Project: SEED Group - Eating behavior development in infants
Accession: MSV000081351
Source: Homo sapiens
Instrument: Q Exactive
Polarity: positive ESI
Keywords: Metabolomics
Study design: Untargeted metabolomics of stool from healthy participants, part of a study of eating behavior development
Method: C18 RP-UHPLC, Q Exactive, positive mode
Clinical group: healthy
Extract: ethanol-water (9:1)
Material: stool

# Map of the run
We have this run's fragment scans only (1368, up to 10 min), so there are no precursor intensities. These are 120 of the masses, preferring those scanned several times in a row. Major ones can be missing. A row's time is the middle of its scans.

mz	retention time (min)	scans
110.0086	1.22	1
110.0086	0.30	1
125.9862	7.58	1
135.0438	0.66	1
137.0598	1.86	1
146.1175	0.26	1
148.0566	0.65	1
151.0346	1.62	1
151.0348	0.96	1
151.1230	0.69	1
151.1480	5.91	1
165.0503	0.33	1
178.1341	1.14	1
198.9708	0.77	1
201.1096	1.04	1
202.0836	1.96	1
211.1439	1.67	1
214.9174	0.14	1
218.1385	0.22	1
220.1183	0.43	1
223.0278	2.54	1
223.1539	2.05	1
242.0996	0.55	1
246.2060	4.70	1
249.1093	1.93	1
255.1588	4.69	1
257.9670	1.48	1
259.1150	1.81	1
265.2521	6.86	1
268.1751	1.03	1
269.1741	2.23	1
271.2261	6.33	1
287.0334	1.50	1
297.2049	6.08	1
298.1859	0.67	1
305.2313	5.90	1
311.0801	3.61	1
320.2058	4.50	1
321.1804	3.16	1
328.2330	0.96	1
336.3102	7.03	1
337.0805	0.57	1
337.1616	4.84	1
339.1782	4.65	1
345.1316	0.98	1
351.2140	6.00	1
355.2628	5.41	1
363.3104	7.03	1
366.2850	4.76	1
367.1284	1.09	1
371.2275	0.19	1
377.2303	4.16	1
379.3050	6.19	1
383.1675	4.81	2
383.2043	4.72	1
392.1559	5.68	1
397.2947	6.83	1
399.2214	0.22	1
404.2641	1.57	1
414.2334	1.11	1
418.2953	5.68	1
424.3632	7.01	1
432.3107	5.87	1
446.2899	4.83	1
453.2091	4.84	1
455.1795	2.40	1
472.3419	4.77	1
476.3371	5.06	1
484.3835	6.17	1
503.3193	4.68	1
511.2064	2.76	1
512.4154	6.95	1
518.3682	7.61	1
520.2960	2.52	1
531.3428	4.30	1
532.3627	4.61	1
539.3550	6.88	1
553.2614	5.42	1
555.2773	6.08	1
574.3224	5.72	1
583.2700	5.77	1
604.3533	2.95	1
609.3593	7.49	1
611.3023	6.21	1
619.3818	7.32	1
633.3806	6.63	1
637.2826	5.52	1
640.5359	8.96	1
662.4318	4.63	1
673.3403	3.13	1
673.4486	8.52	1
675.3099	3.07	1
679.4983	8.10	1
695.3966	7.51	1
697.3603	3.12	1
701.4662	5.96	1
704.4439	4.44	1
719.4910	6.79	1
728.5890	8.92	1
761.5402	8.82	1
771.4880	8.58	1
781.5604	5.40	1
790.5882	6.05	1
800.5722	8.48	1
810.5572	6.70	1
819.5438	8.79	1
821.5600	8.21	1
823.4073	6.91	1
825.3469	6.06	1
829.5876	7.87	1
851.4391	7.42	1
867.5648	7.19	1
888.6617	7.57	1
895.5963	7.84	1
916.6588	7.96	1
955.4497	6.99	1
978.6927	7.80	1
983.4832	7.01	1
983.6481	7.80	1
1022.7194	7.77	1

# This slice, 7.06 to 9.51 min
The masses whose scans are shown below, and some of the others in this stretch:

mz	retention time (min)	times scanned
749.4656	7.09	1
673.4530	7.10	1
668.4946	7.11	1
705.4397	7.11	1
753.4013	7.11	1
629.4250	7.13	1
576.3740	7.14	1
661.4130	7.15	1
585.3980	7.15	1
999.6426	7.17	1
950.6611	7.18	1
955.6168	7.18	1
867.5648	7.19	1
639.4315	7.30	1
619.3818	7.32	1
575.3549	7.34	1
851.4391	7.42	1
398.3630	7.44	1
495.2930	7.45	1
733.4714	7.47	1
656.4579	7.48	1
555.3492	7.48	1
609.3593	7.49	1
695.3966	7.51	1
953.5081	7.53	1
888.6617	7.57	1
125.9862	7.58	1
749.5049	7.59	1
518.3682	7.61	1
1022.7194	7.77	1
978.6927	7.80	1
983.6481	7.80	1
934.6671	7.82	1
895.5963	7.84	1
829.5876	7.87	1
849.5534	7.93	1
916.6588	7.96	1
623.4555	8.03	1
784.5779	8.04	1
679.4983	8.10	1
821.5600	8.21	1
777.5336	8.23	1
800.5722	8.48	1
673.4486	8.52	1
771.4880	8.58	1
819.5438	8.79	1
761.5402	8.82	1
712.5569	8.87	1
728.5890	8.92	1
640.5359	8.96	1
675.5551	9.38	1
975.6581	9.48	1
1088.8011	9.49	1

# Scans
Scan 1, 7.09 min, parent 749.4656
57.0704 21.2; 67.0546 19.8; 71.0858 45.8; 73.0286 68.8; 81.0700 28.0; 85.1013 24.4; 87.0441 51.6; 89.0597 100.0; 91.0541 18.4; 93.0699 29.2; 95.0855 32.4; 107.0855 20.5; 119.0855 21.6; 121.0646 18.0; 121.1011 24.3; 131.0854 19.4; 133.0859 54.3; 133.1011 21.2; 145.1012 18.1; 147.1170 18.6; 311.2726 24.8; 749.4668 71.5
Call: Ion C36H70NaO14+, likely [M+Na]+ of C36H70O14; structure open. This ion alone may not settle the call. (p = 0.81).
Annotated peaks: 57.0704: C4H9+; 67.0546: C5H7+; 71.0858: C5H11+; 73.0286: C3H5O2+; 81.0700: C6H9+; 85.1013: C6H13+; 87.0441: C4H7O2+; 89.0597: C4H9O2+; 91.0541: C7H7+; 93.0699: C7H9+; 95.0855: C7H11+; 107.0855: C8H11+; 119.0855: C9H11+; 121.0646: C8H9O+; 121.1011: C9H13+; 131.0854: C10H11+; 145.1012: C11H13+; 147.1170: C11H15+; 311.2726: C23H35+; 749.4668: C36H70NaO14+ precursor

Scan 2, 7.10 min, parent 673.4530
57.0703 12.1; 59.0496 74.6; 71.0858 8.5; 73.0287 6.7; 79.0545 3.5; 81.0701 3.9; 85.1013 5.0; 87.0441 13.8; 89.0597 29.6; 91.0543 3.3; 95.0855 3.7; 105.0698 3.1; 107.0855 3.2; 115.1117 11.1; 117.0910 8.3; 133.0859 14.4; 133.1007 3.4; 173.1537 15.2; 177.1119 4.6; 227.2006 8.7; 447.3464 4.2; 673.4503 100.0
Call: Ion C34H66NaO11+, likely [M+Na]+ of C34H66O11; structure open. This ion alone may not settle the call. (p = 0.72).
Annotated peaks: 57.0703: C4H9+; 59.0496: C3H7O+; 71.0858: C5H11+; 73.0287: C3H5O2+; 79.0545: C6H7+; 81.0701: C6H9+; 85.1013: C6H13+; 87.0441: C4H7O2+; 89.0597: C4H9O2+; 91.0543: C7H7+; 95.0855: C7H11+; 105.0698: C8H9+; 107.0855: C8H11+; 115.1117: C7H15O+; 117.0910: C6H13O2+; 173.1537: C10H21O2+; 177.1119: C8H17O4+; 227.2006: C14H27O2+; 447.3464: C26H48NaO4+; 673.4503: C34H66NaO11+ precursor

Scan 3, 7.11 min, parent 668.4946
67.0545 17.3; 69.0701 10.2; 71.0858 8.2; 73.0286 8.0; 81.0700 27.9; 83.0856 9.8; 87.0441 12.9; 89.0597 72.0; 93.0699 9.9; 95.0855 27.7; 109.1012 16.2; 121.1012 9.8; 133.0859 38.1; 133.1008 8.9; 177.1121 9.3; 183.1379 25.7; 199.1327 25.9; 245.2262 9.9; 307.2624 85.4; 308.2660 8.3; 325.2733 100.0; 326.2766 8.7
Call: Ion C34H70NO11+, likely [M+NH4]+ of C34H66O11; structure open. (p = 0.81).
Chance of each structure for C34H66O11 [M+NH4]+: CCCCCCC(O)CC=CCCCCCCCC(=O)OCCOCCOCCOCCOCCOCCOCCOCCO (in silico) 0.13; not listed 0.87
Annotated peaks: 67.0545: C5H7+; 69.0701: C5H9+; 71.0858: C5H11+; 73.0286: C3H5O2+; 81.0700: C6H9+; 83.0856: C6H11+; 87.0441: C4H7O2+; 89.0597: C4H9O2+; 93.0699: C7H9+; 95.0855: C7H11+; 109.1012: C8H13+; 121.1012: C9H13+; 177.1121: C8H17O4+; 183.1379: C11H19O2+; 199.1327: C11H19O3+; 245.2262: C18H29+; 307.2624: C20H35O2+; 325.2733: C20H37O3+

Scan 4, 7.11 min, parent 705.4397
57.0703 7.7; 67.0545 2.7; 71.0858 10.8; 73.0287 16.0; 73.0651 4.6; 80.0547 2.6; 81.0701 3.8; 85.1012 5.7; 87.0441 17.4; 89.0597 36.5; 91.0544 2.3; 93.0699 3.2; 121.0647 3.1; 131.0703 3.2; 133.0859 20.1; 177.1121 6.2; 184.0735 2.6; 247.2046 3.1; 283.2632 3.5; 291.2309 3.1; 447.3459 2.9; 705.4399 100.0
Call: Tentative composition C34H66NaO13+. A better scan would help confirm this. (p = 0.80).
Chance of each structure for C34H66O13 [M+Na]+: CCCCCCCCCCCCCC(=O)OCCOCCOCCOCCOCCOCCOCCOCCOCCOCC(=O)O (in silico) 0.07; CCCCCCCCCCCC(=O)OCCOCCOCCOCCOCCOCCOCCOCCOCCOCCOC(C)=O 0.03; not listed 0.90
Annotated peaks: 57.0703: C4H9+; 67.0545: C5H7+; 71.0858: C5H11+; 73.0287: C3H5O2+; 73.0651: C4H9O+; 81.0701: C6H9+; 85.1012: C6H13+; 87.0441: C4H7O2+; 89.0597: C4H9O2+; 91.0544: C7H7+; 93.0699: C7H9+; 121.0647: C8H9O+; 131.0703: C6H11O3+; 177.1121: C8H17O4+; 247.2046: C17H27O+; 283.2632: C18H35O2+; 447.3459: C26H48NaO4+; 705.4399: C34H66NaO13+ precursor

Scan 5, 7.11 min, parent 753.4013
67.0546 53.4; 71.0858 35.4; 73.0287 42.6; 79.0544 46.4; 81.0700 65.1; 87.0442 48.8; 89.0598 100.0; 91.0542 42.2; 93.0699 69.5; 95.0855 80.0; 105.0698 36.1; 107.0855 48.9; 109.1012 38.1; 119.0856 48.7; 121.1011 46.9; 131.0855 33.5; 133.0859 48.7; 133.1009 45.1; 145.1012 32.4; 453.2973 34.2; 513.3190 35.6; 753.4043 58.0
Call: Small ions: 145.1012 C11H13+, 131.0855 C10H11+, 121.1011 C9H13+, 119.0856 C9H11+, 109.1012 C8H13+, 107.0855 C8H11+, 105.0698 C8H9+, 95.0855 C7H11+, 93.0699 C7H9+, 91.0542 C7H7+, 89.0598 C4H9O2+, 87.0442 C4H7O2+, 81.0700 C6H9+, 79.0544 C6H7+, 73.0287 C3H5O2+, 71.0858 C5H11+, 67.0546 C5H7+. Formula candidates: C34H61N2O16+ 0.20; C39H61O14+ 0.11. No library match.

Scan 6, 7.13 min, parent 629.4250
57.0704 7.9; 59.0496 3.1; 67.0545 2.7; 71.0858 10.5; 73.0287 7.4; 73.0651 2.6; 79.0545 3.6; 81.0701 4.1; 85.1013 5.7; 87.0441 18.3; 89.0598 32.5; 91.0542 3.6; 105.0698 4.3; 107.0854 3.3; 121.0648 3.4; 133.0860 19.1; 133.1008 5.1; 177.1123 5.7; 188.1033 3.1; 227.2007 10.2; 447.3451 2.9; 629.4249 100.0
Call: Tentative composition C32H62NaO10+. This ion alone may not settle the call. (p = 0.68).
Annotated peaks: 57.0704: C4H9+; 59.0496: C3H7O+; 67.0545: C5H7+; 71.0858: C5H11+; 73.0287: C3H5O2+; 73.0651: C4H9O+; 79.0545: C6H7+; 81.0701: C6H9+; 85.1013: C6H13+; 87.0441: C4H7O2+; 89.0598: C4H9O2+; 91.0542: C7H7+; 105.0698: C8H9+; 107.0854: C8H11+; 121.0648: C8H9O+; 177.1123: C8H17O4+; 227.2007: C14H27O2+; 447.3451: C26H48NaO4+ loss of C6H14O6; 629.4249: C32H62NaO10+ precursor

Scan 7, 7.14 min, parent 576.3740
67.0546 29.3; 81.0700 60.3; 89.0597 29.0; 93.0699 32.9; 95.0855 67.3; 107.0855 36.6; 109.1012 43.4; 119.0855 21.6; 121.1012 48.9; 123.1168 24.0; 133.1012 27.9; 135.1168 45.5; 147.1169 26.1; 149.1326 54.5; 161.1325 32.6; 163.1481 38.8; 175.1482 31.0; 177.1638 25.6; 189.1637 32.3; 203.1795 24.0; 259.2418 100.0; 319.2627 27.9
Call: Ion C29H54NO10+, likely [M+NH4]+ of C29H50O10; structure open. (p = 0.77).
Annotated peaks: 67.0546: C5H7+; 81.0700: C6H9+; 89.0597: C4H9O2+; 93.0699: C7H9+; 95.0855: C7H11+; 107.0855: C8H11+; 109.1012: C8H13+; 119.0855: C9H11+; 121.1012: C9H13+; 123.1168: C9H15+; 135.1168: C10H15+; 147.1169: C11H15+; 149.1326: C11H17+; 161.1325: C12H17+; 163.1481: C12H19+; 175.1482: C13H19+; 177.1638: C13H21+; 189.1637: C14H21+; 203.1795: C15H23+; 259.2418: C19H31+; 319.2627: C21H35O2+

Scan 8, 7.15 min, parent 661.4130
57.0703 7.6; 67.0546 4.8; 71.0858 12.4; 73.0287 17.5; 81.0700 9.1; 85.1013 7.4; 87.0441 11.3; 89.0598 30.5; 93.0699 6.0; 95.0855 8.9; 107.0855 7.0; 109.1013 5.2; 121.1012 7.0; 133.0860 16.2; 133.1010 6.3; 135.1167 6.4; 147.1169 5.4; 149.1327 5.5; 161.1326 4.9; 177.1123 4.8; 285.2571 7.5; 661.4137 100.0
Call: Tentatively CCCCCCCCCCCC(=O)OCCOCCOCCOCCOCCOCCOCCOCCOCCOC(C)=O or a related isomer (C32H62O12, [M+Na]+). This ion alone may not settle the call. (p = 0.60).
Annotated peaks: 57.0703: C4H9+; 67.0546: C5H7+; 71.0858: C5H11+; 73.0287: C3H5O2+; 81.0700: C6H9+; 85.1013: C6H13+; 87.0441: C4H7O2+; 89.0598: C4H9O2+; 93.0699: C7H9+; 95.0855: C7H11+; 107.0855: C8H11+; 109.1013: C8H13+; 121.1012: C9H13+; 135.1167: C10H15+; 147.1169: C11H15+; 149.1327: C11H17+; 161.1326: C12H17+; 177.1123: C8H17O4+; 285.2571: C21H33+; 661.4137: C32H62NaO12+ precursor

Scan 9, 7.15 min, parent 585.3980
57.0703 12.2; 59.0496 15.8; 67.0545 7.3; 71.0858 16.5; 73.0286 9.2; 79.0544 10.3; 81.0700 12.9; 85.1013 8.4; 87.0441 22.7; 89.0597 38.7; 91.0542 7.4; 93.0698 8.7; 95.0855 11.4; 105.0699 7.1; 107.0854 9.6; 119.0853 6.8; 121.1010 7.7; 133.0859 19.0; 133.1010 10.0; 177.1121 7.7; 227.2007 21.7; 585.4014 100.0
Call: Formula candidates: C32H57O9+ 0.68. Top candidate: [M+H]+ of C32H56O9. If C32H57O9+: peaks explained: 227.2007 C14H27O2+, 121.1010 C9H13+, 119.0853 C9H11+, 107.0854 C8H11+, 105.0699 C8H9+, 95.0855 C7H11+, 93.0698 C7H9+, 91.0542 C7H7+, 87.0441 C4H7O2+, 85.1013 C6H13+, 81.0700 C6H9+, 79.0544 C6H7+, 73.0286 C3H5O2+, 71.0858 C5H11+, 67.0545 C5H7+, 59.0496 C3H7O+, 57.0703 C4H9+. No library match.

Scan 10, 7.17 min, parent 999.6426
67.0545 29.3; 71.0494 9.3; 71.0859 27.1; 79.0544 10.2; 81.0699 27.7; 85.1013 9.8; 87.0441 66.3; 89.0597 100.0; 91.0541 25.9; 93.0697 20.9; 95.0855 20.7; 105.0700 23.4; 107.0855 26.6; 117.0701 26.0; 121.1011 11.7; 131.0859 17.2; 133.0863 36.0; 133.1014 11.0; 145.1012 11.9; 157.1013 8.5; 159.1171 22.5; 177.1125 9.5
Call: Tentatively CCCCCCCCCCCCCC(=O)OCCOCCOCCOCCOCCOCCOCCOCCOCCOCCOCCOCCOCCOCCOCCOCCOCCO or a related isomer (C48H96O19, [M+Na]+). This ion alone may not settle the call. (p = 0.58).
Annotated peaks: 67.0545: C5H7+; 71.0494: C4H7O+; 71.0859: C5H11+; 79.0544: C6H7+; 81.0699: C6H9+; 85.1013: C6H13+; 87.0441: C4H7O2+; 89.0597: C4H9O2+; 91.0541: C7H7+; 93.0697: C7H9+; 95.0855: C7H11+; 105.0700: C8H9+; 107.0855: C8H11+; 117.0701: C9H9+; 121.1011: C9H13+; 131.0859: C10H11+; 145.1012: C11H13+; 157.1013: C12H13+; 159.1171: C12H15+; 177.1125: C8H17O4+

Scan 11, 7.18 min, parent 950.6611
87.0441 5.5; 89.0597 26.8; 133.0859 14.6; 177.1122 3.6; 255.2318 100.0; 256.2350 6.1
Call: [M+NH4]+ of C46H92O18; probably CCCCCCCCCCCCCC(=O)OCCOCCOCCOCCOCCOCCOCCOCCOCCOCCOCCOCCOCCOCCOCCOCCO or a near isomer. (p = 0.75). Likely class: Fatty Acyls.
Annotated peaks: 87.0441: C4H7O2+; 89.0597: C4H9O2+; 255.2318: C16H31O2+

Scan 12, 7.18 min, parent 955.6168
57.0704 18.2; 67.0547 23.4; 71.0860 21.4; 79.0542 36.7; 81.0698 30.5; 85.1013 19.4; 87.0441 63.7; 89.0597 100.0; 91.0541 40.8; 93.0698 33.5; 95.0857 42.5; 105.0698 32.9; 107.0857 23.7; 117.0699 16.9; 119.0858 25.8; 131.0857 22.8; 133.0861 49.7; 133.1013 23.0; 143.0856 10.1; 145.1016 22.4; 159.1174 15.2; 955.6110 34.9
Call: Elutes with scan 11, and the two masses fit one molecule, C46H92O18, as [M+NH4]+ there and [M+Na]+ here. Tentatively CCCCCCCCCCCCCC(=O)OCCOCCOCCOCCOCCOCCOCCOCCOCCOCCOCCOCCOCCOCCOCCOCCO or a related isomer (C46H92O18, [M+Na]+). (p = 0.70). Likely class: Fatty Acyls. This ion alone may not settle the call.
Annotated peaks: 57.0704: C4H9+; 67.0547: C5H7+; 71.0860: C5H11+; 79.0542: C6H7+; 81.0698: C6H9+; 85.1013: C6H13+; 87.0441: C4H7O2+; 89.0597: C4H9O2+; 91.0541: C7H7+; 93.0698: C7H9+; 95.0857: C7H11+; 105.0698: C8H9+; 107.0857: C8H11+; 117.0699: C9H9+; 119.0858: C9H11+; 131.0857: C10H11+; 143.0856: C11H11+; 145.1016: C11H13+; 159.1174: C12H15+; 955.6110: C46H92NaO18+ precursor

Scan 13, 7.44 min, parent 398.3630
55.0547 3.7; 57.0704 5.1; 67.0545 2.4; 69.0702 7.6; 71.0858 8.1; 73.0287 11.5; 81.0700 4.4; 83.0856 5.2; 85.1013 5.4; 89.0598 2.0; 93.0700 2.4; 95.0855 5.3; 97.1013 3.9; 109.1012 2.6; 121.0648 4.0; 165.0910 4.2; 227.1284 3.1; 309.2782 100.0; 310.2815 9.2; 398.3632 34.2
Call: The ion is C24H48NO3+. (p = 1.00).
Chance of each structure for C24H48NO3 [M]+: CCCCCCCCC=CCCCCCCCC(=O)OCC[N+](C)(C)CCO 0.46; not listed 0.54
Annotated peaks: 57.0704: C4H9+; 69.0702: C5H9+; 71.0858: C5H11+; 73.0287: C3H5O2+; 81.0700: C6H9+; 83.0856: C6H11+; 85.1013: C6H13+; 95.0855: C7H11+; 121.0648: C8H9O+; 165.0910: C10H13O2+; 309.2782: C20H37O2+ loss of C4H11NO; 398.3632: C24H48NO3+ precursor

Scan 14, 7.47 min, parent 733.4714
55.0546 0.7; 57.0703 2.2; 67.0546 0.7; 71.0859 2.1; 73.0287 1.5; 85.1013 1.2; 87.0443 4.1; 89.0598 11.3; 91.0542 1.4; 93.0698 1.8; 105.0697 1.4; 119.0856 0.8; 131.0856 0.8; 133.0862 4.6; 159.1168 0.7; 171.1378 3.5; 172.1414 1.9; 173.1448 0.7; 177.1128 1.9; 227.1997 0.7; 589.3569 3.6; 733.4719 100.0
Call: Tentatively CCCCCCCC(=O)OCCOCCOCCOCCOCCOCCOCCOCCOCCOCCOC(=O)C(CC)CCCC or a related isomer (C36H70O13, [M+Na]+). This ion alone may not settle the call. (p = 0.51).
Annotated peaks: 55.0546: C4H7+; 57.0703: C4H9+; 67.0546: C5H7+; 71.0859: C5H11+; 73.0287: C3H5O2+; 85.1013: C6H13+; 87.0443: C4H7O2+; 89.0598: C4H9O2+; 91.0542: C7H7+; 93.0698: C7H9+; 105.0697: C8H9+; 119.0856: C9H11+; 131.0856: C10H11+; 159.1168: C12H15+; 171.1378: C10H19O2+; 177.1128: C8H17O4+; 227.1997: C14H27O2+; 589.3569: C28H54NaO11+ loss of C8H16O2; 733.4719: C36H70NaO13+ precursor

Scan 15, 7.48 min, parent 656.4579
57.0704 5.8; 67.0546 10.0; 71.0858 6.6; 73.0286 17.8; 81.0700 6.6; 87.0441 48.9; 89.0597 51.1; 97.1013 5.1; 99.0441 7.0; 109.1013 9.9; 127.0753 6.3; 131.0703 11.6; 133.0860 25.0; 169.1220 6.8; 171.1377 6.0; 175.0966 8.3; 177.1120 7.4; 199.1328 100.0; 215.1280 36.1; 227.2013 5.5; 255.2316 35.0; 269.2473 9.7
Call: Ion C32H66NO12+, likely [M+NH4]+ of C32H62O12; structure open. (p = 0.72).
Annotated peaks: 57.0704: C4H9+; 67.0546: C5H7+; 71.0858: C5H11+; 73.0286: C3H5O2+; 81.0700: C6H9+; 87.0441: C4H7O2+; 89.0597: C4H9O2+; 97.1013: C7H13+; 99.0441: C5H7O2+; 109.1013: C8H13+; 127.0753: C7H11O2+; 131.0703: C6H11O3+; 169.1220: C10H17O2+; 171.1377: C10H19O2+; 175.0966: C8H15O4+; 177.1120: C8H17O4+; 199.1328: C11H19O3+; 215.1280: C11H19O4+; 227.2013: C14H27O2+; 255.2316: C16H31O2+; 269.2473: C17H33O2+

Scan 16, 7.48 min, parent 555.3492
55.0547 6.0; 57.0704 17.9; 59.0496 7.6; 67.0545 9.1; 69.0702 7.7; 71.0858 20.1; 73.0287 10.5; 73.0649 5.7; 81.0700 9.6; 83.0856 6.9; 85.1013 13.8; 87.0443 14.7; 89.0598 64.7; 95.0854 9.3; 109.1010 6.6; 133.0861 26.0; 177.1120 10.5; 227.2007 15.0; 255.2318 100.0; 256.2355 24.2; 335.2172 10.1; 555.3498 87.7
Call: Tentative composition C28H52NaO9+. This ion alone may not settle the call. (p = 0.50).
Annotated peaks: 55.0547: C4H7+; 57.0704: C4H9+; 59.0496: C3H7O+; 67.0545: C5H7+; 69.0702: C5H9+; 71.0858: C5H11+; 73.0287: C3H5O2+; 73.0649: C4H9O+; 81.0700: C6H9+; 83.0856: C6H11+; 85.1013: C6H13+; 87.0443: C4H7O2+; 89.0598: C4H9O2+; 95.0854: C7H11+; 109.1010: C8H13+; 177.1120: C8H17O4+; 227.2007: C14H27O2+; 255.2318: C16H31O2+; 555.3498: C28H52NaO9+ precursor

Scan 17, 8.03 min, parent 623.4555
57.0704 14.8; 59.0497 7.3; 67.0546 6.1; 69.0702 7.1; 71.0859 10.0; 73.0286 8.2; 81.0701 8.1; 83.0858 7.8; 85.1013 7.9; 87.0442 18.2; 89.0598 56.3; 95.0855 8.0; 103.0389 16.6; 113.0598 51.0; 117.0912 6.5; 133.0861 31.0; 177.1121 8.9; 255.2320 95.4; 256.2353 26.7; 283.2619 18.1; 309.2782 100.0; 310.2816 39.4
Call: Ion C32H64NO10+, likely [M+NH4]+ of C32H60O10; structure open. What was isolated is the M+1 isotope of that ion. (p = 0.72)

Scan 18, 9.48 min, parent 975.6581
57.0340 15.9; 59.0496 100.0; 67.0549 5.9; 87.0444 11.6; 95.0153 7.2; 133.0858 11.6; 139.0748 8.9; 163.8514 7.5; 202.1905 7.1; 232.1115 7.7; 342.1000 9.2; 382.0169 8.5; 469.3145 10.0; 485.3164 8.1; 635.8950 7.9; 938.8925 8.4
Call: Small ions: 87.0444 C4H7O2+, 67.0549 C5H7+, 59.0496 C3H7O+, 57.0340 C3H5O+. No confident formula. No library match.

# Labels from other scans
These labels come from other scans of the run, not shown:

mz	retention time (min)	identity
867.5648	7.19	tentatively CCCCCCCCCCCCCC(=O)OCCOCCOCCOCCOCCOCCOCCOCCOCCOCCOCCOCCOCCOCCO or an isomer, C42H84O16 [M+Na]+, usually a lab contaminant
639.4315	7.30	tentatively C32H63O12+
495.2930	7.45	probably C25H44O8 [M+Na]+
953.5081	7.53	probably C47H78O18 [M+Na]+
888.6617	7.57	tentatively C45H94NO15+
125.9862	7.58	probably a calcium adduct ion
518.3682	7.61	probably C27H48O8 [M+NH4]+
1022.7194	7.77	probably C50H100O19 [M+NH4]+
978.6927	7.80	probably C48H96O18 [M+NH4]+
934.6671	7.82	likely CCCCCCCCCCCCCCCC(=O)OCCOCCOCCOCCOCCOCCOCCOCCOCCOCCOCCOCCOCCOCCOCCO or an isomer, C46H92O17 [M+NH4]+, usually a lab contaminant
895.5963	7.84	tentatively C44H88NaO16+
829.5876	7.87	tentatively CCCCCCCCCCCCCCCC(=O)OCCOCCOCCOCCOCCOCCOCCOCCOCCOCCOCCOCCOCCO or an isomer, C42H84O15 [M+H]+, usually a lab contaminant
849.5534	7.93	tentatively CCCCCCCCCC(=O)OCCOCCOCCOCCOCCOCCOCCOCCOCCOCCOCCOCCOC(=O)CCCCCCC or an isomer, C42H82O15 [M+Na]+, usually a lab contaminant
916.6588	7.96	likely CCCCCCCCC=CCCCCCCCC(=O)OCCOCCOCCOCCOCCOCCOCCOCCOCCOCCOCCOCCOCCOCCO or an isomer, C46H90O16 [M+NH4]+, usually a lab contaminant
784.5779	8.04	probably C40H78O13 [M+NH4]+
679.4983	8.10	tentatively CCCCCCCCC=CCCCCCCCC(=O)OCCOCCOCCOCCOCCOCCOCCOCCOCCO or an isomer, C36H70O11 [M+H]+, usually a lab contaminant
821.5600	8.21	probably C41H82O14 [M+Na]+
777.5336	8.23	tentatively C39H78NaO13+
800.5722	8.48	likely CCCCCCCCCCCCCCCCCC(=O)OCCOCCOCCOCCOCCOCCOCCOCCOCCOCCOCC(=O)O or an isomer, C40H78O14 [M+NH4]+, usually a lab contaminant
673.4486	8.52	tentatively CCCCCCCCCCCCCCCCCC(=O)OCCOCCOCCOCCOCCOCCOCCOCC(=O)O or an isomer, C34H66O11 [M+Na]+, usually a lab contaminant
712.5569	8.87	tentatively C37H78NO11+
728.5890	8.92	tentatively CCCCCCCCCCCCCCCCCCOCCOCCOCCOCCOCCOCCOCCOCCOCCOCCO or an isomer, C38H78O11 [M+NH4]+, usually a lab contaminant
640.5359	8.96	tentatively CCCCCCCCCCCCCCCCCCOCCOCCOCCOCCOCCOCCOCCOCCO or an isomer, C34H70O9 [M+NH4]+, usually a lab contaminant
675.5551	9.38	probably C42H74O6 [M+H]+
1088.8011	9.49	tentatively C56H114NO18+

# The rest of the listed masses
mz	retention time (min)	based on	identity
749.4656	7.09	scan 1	probably C36H70O14 [M+Na]+, in a PEG-type series, so probably a contaminant
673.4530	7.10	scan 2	probably C34H66O11 [M+Na]+
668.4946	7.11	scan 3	probably C34H66O11 [M+NH4]+
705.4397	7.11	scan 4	tentatively C34H66NaO13+, in a PEG-type series, so probably a contaminant
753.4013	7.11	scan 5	no label
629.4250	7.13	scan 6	tentatively C32H62NaO10+
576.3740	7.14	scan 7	probably C29H50O10 [M+NH4]+
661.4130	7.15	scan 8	tentatively CCCCCCCCCCCC(=O)OCCOCCOCCOCCOCCOCCOCCOCCOCCOC(C)=O or an isomer, C32H62O12 [M+Na]+, usually a lab contaminant
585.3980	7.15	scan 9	no label
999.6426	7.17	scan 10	tentatively CCCCCCCCCCCCCC(=O)OCCOCCOCCOCCOCCOCCOCCOCCOCCOCCOCCOCCOCCOCCOCCOCCOCCO or an isomer, C48H96O19 [M+Na]+, usually a lab contaminant
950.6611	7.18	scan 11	likely CCCCCCCCCCCCCC(=O)OCCOCCOCCOCCOCCOCCOCCOCCOCCOCCOCCOCCOCCOCCOCCOCCO or an isomer, C46H92O18 [M+NH4]+, usually a lab contaminant
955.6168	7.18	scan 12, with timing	probably [M+Na]+ of the molecule that gives 950.6611 (C46H92O18), usually a lab contaminant
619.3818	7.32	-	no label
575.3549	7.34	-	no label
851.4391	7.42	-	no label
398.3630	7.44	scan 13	C24H48NO3+
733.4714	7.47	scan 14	tentatively CCCCCCCC(=O)OCCOCCOCCOCCOCCOCCOCCOCCOCCOCCOC(=O)C(CC)CCCC or an isomer, C36H70O13 [M+Na]+, usually a lab contaminant
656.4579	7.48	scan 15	probably C32H62O12 [M+NH4]+
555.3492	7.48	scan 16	tentatively C28H52NaO9+
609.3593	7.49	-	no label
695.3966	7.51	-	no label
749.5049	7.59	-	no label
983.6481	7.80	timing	probably [M+Na]+ of the molecule that gives 978.6927 (C48H96O18)
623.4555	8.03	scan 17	perhaps an isotope peak of C32H64NO10+
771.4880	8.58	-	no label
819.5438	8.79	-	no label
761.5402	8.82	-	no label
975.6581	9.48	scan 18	no label

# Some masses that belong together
- At 7.18 min, 2 masses probably come from one molecule, likely CCCCCCCCCCCCCC(=O)OCCOCCOCCOCCOCCOCCOCCOCCOCCOCCOCCOCCOCCOCCOCCOCCO or an isomer (C46H92O18), usually a lab contaminant: 950.6611 [M+NH4]+ and 955.6168 [M+Na]+.
- At 7.80 min, 2 masses probably come from one molecule, C48H96O18: 978.6927 [M+NH4]+ and 983.6481 [M+Na]+.